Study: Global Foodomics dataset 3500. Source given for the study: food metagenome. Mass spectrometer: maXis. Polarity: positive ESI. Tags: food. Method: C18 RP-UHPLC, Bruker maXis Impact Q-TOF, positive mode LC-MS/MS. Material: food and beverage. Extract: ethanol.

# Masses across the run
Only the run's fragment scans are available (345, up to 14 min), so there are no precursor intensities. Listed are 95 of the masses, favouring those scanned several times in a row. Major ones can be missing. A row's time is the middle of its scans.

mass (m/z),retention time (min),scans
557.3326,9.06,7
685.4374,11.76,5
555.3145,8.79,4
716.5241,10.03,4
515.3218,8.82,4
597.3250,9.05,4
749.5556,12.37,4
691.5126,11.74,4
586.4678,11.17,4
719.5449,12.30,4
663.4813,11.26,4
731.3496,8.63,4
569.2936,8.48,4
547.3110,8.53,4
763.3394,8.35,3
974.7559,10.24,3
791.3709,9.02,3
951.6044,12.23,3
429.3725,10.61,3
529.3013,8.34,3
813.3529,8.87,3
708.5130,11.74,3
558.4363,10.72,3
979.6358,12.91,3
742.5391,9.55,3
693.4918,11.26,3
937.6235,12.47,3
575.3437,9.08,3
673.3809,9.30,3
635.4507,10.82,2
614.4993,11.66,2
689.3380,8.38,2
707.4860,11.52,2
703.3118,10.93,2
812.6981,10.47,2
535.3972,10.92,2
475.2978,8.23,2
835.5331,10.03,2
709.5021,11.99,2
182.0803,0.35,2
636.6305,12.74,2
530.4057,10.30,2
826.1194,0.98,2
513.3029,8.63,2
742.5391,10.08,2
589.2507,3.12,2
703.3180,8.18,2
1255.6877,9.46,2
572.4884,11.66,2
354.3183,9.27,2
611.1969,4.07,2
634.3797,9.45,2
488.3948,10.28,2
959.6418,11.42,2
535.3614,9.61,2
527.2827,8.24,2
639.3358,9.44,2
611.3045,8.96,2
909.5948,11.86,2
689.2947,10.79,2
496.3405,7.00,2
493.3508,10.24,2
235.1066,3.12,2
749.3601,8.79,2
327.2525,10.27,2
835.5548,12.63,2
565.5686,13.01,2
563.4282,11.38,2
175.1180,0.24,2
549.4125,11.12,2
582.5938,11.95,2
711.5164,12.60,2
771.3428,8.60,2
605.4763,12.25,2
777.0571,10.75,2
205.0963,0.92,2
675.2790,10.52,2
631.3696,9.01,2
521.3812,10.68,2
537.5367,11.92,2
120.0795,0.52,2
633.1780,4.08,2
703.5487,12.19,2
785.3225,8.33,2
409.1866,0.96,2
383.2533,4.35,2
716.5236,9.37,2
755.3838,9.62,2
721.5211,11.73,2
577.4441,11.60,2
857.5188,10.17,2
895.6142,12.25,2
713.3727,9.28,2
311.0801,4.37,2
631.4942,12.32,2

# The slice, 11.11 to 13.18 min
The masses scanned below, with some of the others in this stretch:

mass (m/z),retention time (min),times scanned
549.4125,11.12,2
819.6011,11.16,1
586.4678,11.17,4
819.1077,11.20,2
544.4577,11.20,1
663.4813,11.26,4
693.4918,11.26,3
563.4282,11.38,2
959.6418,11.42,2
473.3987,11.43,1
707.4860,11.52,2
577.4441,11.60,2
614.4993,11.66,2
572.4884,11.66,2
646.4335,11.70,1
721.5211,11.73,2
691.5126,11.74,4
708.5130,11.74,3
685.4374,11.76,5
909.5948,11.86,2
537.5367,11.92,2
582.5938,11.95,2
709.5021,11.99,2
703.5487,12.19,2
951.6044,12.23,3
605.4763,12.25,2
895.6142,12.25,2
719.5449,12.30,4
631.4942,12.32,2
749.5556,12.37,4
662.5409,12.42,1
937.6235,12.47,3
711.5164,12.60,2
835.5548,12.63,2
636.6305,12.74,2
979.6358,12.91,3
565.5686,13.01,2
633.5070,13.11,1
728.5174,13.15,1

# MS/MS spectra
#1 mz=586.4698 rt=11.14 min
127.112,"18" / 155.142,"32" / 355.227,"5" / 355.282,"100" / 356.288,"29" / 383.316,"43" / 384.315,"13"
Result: Ion formula probably C33H64NO7+.
Peak formulas, by exact mass: 383.316 C23H43O4+; 355.282 C21H39O4+; 155.142 C10H19O+; 127.112 C8H15O+

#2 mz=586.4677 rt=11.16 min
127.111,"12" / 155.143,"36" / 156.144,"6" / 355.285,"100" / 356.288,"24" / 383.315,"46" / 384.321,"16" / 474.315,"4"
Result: Ion formula probably C33H64NO7+.
Peak formulas, by exact mass: 383.315 C23H43O4+; 355.285 C21H39O4+; 155.143 C10H19O+; 127.111 C8H15O+

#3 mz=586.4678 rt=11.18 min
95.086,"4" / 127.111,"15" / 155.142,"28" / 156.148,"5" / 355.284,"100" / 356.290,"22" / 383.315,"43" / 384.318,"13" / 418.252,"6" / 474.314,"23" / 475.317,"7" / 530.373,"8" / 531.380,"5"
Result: Ion formula probably C33H64NO7+.
Peak formulas, by exact mass: 383.315 C23H43O4+; 355.284 C21H39O4+; 155.142 C10H19O+; 127.111 C8H15O+; 95.086 C7H11+

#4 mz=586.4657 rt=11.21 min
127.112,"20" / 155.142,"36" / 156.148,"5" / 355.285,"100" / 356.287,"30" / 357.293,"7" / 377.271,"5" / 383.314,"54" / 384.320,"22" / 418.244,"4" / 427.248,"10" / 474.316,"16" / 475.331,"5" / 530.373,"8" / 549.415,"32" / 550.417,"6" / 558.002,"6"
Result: Ion formula probably C33H64NO7+.
Peak formulas, by exact mass: 383.314 C23H43O4+; 355.285 C21H39O4+; 155.142 C10H19O+; 127.112 C8H15O+

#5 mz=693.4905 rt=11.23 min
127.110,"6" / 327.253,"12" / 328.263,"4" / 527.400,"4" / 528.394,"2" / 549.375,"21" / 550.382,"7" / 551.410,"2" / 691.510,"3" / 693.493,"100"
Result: [M+Na]+ of C38H70O9; best candidate, uncertain: CCCCCCCC(=O)OCC(COCC(COC(=O)CCCCCCC)OC(=O)CCCCCCC)OC(=O)CCCCCCC.
Peak formulas, by exact mass: 693.493 C38H70NaO9+ precursor; 549.375 C30H54NaO7+; 527.400 C32H56NaO4+; 327.253 C19H35O4+; 127.110 C8H15O+
Ranked candidates for C38H70O9 [M+Na]+: 0.59 CCCCCCCC(=O)OCC(COCC(COC(=O)CCCCCCC)OC(=O)CCCCCCC)OC(=O)CCCCCCC; 0.06 CCCCCCCC(=O)OCC(O)CC(CCCCCC)C(=O)OC(COC(=O)CCCCCCC)COC(=O)CCCCCCC; 0.35 something else

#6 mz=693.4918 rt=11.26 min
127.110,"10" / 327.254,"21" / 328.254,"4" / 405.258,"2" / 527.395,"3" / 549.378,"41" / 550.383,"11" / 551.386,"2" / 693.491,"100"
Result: [M+Na]+ of C38H70O9; best candidate, uncertain: CCCCCCCC(=O)OCC(COCC(COC(=O)CCCCCCC)OC(=O)CCCCCCC)OC(=O)CCCCCCC. Class: Glycerolipids.
Peak formulas, by exact mass: 693.491 C38H70NaO9+ precursor; 549.378 C30H54NaO7+; 405.258 C22H38NaO5+; 327.254 C19H35O4+; 127.110 C8H15O+
Ranked candidates for C38H70O9 [M+Na]+: 0.61 CCCCCCCC(=O)OCC(COCC(COC(=O)CCCCCCC)OC(=O)CCCCCCC)OC(=O)CCCCCCC; 0.06 CCCCCCCC(=O)OCC(O)CC(CCCCCC)C(=O)OC(COC(=O)CCCCCCC)COC(=O)CCCCCCC; 0.33 something else

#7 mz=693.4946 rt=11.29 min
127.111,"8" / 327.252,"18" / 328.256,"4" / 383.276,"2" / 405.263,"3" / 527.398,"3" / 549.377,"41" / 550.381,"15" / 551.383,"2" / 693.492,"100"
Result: [M+Na]+ of C38H70O9; best candidate, uncertain: CCCCCCCC(=O)OCC(COCC(COC(=O)CCCCCCC)OC(=O)CCCCCCC)OC(=O)CCCCCCC. Class: Glycerolipids.
Peak formulas, by exact mass: 693.492 C38H70NaO9+ precursor; 549.377 C30H54NaO7+; 527.398 C32H56NaO4+; 405.263 C22H38NaO5+; 127.111 C8H15O+
Ranked candidates for C38H70O9 [M+Na]+: 0.60 CCCCCCCC(=O)OCC(COCC(COC(=O)CCCCCCC)OC(=O)CCCCCCC)OC(=O)CCCCCCC; 0.06 CCCCCCCC(=O)OCC(O)CC(CCCCCC)C(=O)OC(COC(=O)CCCCCCC)COC(=O)CCCCCCC; 0.34 something else

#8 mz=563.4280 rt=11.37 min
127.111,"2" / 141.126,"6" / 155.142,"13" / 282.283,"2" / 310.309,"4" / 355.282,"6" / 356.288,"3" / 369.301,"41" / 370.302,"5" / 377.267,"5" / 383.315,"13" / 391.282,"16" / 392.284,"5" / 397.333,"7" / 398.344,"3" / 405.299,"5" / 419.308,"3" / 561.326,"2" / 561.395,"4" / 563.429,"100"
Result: Ion C32H60NaO6+, likely [M+Na]+ of C32H60O6; structure open. Class: Glycerolipids.
Peak formulas, by exact mass: 563.429 C32H60NaO6+ precursor; 419.308 C24H44NaO4+; 405.299 C23H42NaO4+; 397.333 C24H45O4+; 391.282 C22H40NaO4+; 377.267 C21H38NaO4+; 369.301 C22H41O4+; 155.142 C10H19O+; 141.126 C9H17O+; 127.111 C8H15O+

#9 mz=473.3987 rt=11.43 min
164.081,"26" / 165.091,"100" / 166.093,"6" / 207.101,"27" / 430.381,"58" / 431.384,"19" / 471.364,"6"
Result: Candidate ion formulas, none certain: C31H53O3+ 0.72. If right, neutral C31H52O3, [M+H]+. Under C31H53O3+: fragments: 207.101 C12H15O3+, 165.091 C10H13O2+. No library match.

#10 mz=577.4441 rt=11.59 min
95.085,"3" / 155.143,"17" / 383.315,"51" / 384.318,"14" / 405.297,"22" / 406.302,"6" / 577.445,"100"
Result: Ion formula probably C33H62NaO6+.
Peak formulas, by exact mass: 577.445 C33H62NaO6+ precursor; 405.297 C23H42NaO4+; 155.143 C10H19O+; 95.085 C7H11+

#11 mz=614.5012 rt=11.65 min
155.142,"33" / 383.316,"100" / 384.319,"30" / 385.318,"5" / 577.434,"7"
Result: Candidate ion formulas, none certain: C35H68NO7+ 0.15. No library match.

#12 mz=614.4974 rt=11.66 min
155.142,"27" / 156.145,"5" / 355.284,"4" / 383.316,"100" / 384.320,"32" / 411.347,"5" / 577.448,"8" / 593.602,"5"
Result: Candidate ion formulas, none certain: C35H68NO7+ 0.54. Under C35H68NO7+: assigned ions: 411.347 C25H47O4+, 383.316 C23H43O4+, 355.284 C21H39O4+, 155.142 C10H19O+. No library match.

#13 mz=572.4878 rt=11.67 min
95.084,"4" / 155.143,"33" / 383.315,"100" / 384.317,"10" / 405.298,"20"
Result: Lipid: TG 30:0 (C33H62O6, [M+NH4]+).
Peak formulas, by exact mass: 383.315 C23H43O4+; 155.143 C10H19O+; 95.084 C7H11+

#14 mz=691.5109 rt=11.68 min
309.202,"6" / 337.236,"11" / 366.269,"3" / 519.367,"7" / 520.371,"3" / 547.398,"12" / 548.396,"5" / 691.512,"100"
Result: Ion C39H72NaO8+, likely [M+Na]+ of C39H72O8; structure open. A better scan would help confirm this.
Peak formulas, by exact mass: 691.512 C39H72NaO8+ precursor; 547.398 C31H56NaO6+; 519.367 C29H52NaO6+

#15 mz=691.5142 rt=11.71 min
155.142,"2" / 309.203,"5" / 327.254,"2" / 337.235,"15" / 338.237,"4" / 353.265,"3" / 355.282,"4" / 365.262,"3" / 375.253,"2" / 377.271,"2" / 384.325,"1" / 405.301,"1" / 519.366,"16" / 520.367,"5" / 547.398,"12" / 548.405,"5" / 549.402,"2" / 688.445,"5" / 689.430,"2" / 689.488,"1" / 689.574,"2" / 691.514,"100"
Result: Ion C39H72NaO8+, likely [M+Na]+ of C39H72O8; structure open.
Peak formulas, by exact mass: 691.514 C39H72NaO8+ precursor; 547.398 C31H56NaO6+; 519.366 C29H52NaO6+; 405.301 C25H41O4+; 377.271 C23H37O4+; 375.253 C23H35O4+; 365.262 C20H38NaO4+; 327.254 C19H35O4+; 155.142 C10H19O+
Ranked candidates for C39H72O8 [M+Na]+: 0.11 CCCCCCCCCC(=O)OCCCCCCCC(=O)OCC(COC(=O)CCCCCCC)OC(=O)CCCCCCCCC (in silico); 0.89 something else

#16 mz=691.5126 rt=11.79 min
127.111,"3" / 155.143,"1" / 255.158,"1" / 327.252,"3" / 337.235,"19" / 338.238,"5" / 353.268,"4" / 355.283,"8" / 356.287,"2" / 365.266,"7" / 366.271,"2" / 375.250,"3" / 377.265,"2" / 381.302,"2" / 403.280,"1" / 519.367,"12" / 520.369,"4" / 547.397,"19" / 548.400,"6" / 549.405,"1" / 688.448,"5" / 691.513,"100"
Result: Ion C39H72NaO8+, likely [M+Na]+ of C39H72O8; structure open.
Peak formulas, by exact mass: 691.513 C39H72NaO8+ precursor; 547.397 C31H56NaO6+; 519.367 C29H52NaO6+; 403.280 C23H40NaO4+; 381.302 C23H41O4+; 155.143 C10H19O+; 127.111 C8H15O+
Ranked candidates for C39H72O8 [M+Na]+: 0.11 CCCCCCCCCC(=O)OCCCCCCCC(=O)OCC(COC(=O)CCCCCCC)OC(=O)CCCCCCCCC (in silico); 0.89 something else

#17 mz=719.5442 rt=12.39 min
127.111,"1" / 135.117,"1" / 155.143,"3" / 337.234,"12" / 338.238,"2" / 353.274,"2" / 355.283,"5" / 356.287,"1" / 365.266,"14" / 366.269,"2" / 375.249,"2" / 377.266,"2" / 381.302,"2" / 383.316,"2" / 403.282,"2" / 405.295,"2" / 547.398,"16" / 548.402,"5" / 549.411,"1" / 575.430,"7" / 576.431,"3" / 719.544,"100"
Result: Ion C41H76NaO8+, likely [M+Na]+ of C41H76O8; structure open.
Peak formulas, by exact mass: 719.544 C41H76NaO8+ precursor; 575.430 C33H60NaO6+; 547.398 C31H56NaO6+; 403.282 C23H40NaO4+; 381.302 C23H41O4+; 155.143 C10H19O+; 135.117 C10H15+; 127.111 C8H15O+

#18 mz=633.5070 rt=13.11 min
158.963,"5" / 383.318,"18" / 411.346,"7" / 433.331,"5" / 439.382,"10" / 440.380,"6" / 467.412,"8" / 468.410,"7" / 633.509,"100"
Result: Ion C37H70NaO6+, likely [M+Na]+ of C37H70O6; structure open. Class: Glycerolipids.
Peak formulas, by exact mass: 633.509 C37H70NaO6+ precursor; 467.412 C29H55O4+; 433.331 C25H46NaO4+; 383.318 C23H43O4+

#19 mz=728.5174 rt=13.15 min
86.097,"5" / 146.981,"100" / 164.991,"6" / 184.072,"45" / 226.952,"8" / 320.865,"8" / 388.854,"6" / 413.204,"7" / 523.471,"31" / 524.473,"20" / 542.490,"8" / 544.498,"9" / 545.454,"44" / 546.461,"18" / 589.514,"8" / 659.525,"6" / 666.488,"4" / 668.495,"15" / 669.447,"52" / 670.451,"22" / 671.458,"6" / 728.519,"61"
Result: Ion C38H76NNaO8P+, likely [M+Na]+ of C38H76NO8P; structure open.
Peak formulas, by exact mass: 728.519 C38H76NNaO8P+ precursor; 671.458 C35H69NaO8P+; 669.447 C35H67NaO8P+; 668.495 C36H72NNaO6P+; 589.514 C36H70NaO4+; 413.204 C19H35NaO6P+; 164.991 C2H7NaO5P+; 146.981 C2H5NaO4P+; 86.097 C5H12N+

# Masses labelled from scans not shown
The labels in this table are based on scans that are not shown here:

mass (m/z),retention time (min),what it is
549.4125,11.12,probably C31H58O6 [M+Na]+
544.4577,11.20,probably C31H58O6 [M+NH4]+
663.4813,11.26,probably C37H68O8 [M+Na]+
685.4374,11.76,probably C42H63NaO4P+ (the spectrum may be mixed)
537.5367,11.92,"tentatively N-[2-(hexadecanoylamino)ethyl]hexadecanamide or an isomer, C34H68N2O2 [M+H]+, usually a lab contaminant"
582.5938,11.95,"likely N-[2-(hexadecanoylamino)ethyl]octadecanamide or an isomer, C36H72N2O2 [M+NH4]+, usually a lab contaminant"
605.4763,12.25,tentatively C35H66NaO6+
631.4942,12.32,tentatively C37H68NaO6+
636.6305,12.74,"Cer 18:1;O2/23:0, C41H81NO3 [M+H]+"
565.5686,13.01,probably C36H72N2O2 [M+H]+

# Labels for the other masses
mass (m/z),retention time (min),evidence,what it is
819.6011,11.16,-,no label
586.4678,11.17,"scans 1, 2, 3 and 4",tentatively C33H64NO7+
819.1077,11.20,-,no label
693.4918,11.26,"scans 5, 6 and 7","tentatively CCCCCCCC(=O)OCC(COCC(COC(=O)CCCCCCC)OC(=O)CCCCCCC)OC(=O)CCCCCCC, C38H70O9 [M+Na]+, usually a lab contaminant"
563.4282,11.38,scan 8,probably C32H60O6 [M+Na]+
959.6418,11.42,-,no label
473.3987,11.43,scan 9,no label
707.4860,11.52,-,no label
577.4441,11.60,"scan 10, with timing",probably [M+Na]+ of the molecule that gives 572.4884 (TG 30:0)
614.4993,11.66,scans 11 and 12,no label
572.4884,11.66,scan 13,"TG 30:0, C33H62O6 [M+NH4]+"
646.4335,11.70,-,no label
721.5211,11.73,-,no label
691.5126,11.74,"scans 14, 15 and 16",probably C39H72O8 [M+Na]+
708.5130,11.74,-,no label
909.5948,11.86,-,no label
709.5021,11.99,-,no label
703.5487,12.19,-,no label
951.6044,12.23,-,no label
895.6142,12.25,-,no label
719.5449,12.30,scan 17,probably C41H76O8 [M+Na]+
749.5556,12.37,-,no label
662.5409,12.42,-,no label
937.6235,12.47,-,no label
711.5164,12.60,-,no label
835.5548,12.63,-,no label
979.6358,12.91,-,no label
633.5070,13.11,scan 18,probably C37H70O6 [M+Na]+
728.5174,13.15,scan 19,probably C38H76NO8P [M+Na]+

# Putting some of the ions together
- At 11.66 min, 2 masses probably come from one molecule, TG 30:0 (C33H62O6): 572.4884 [M+NH4]+ and 577.4441 [M+Na]+.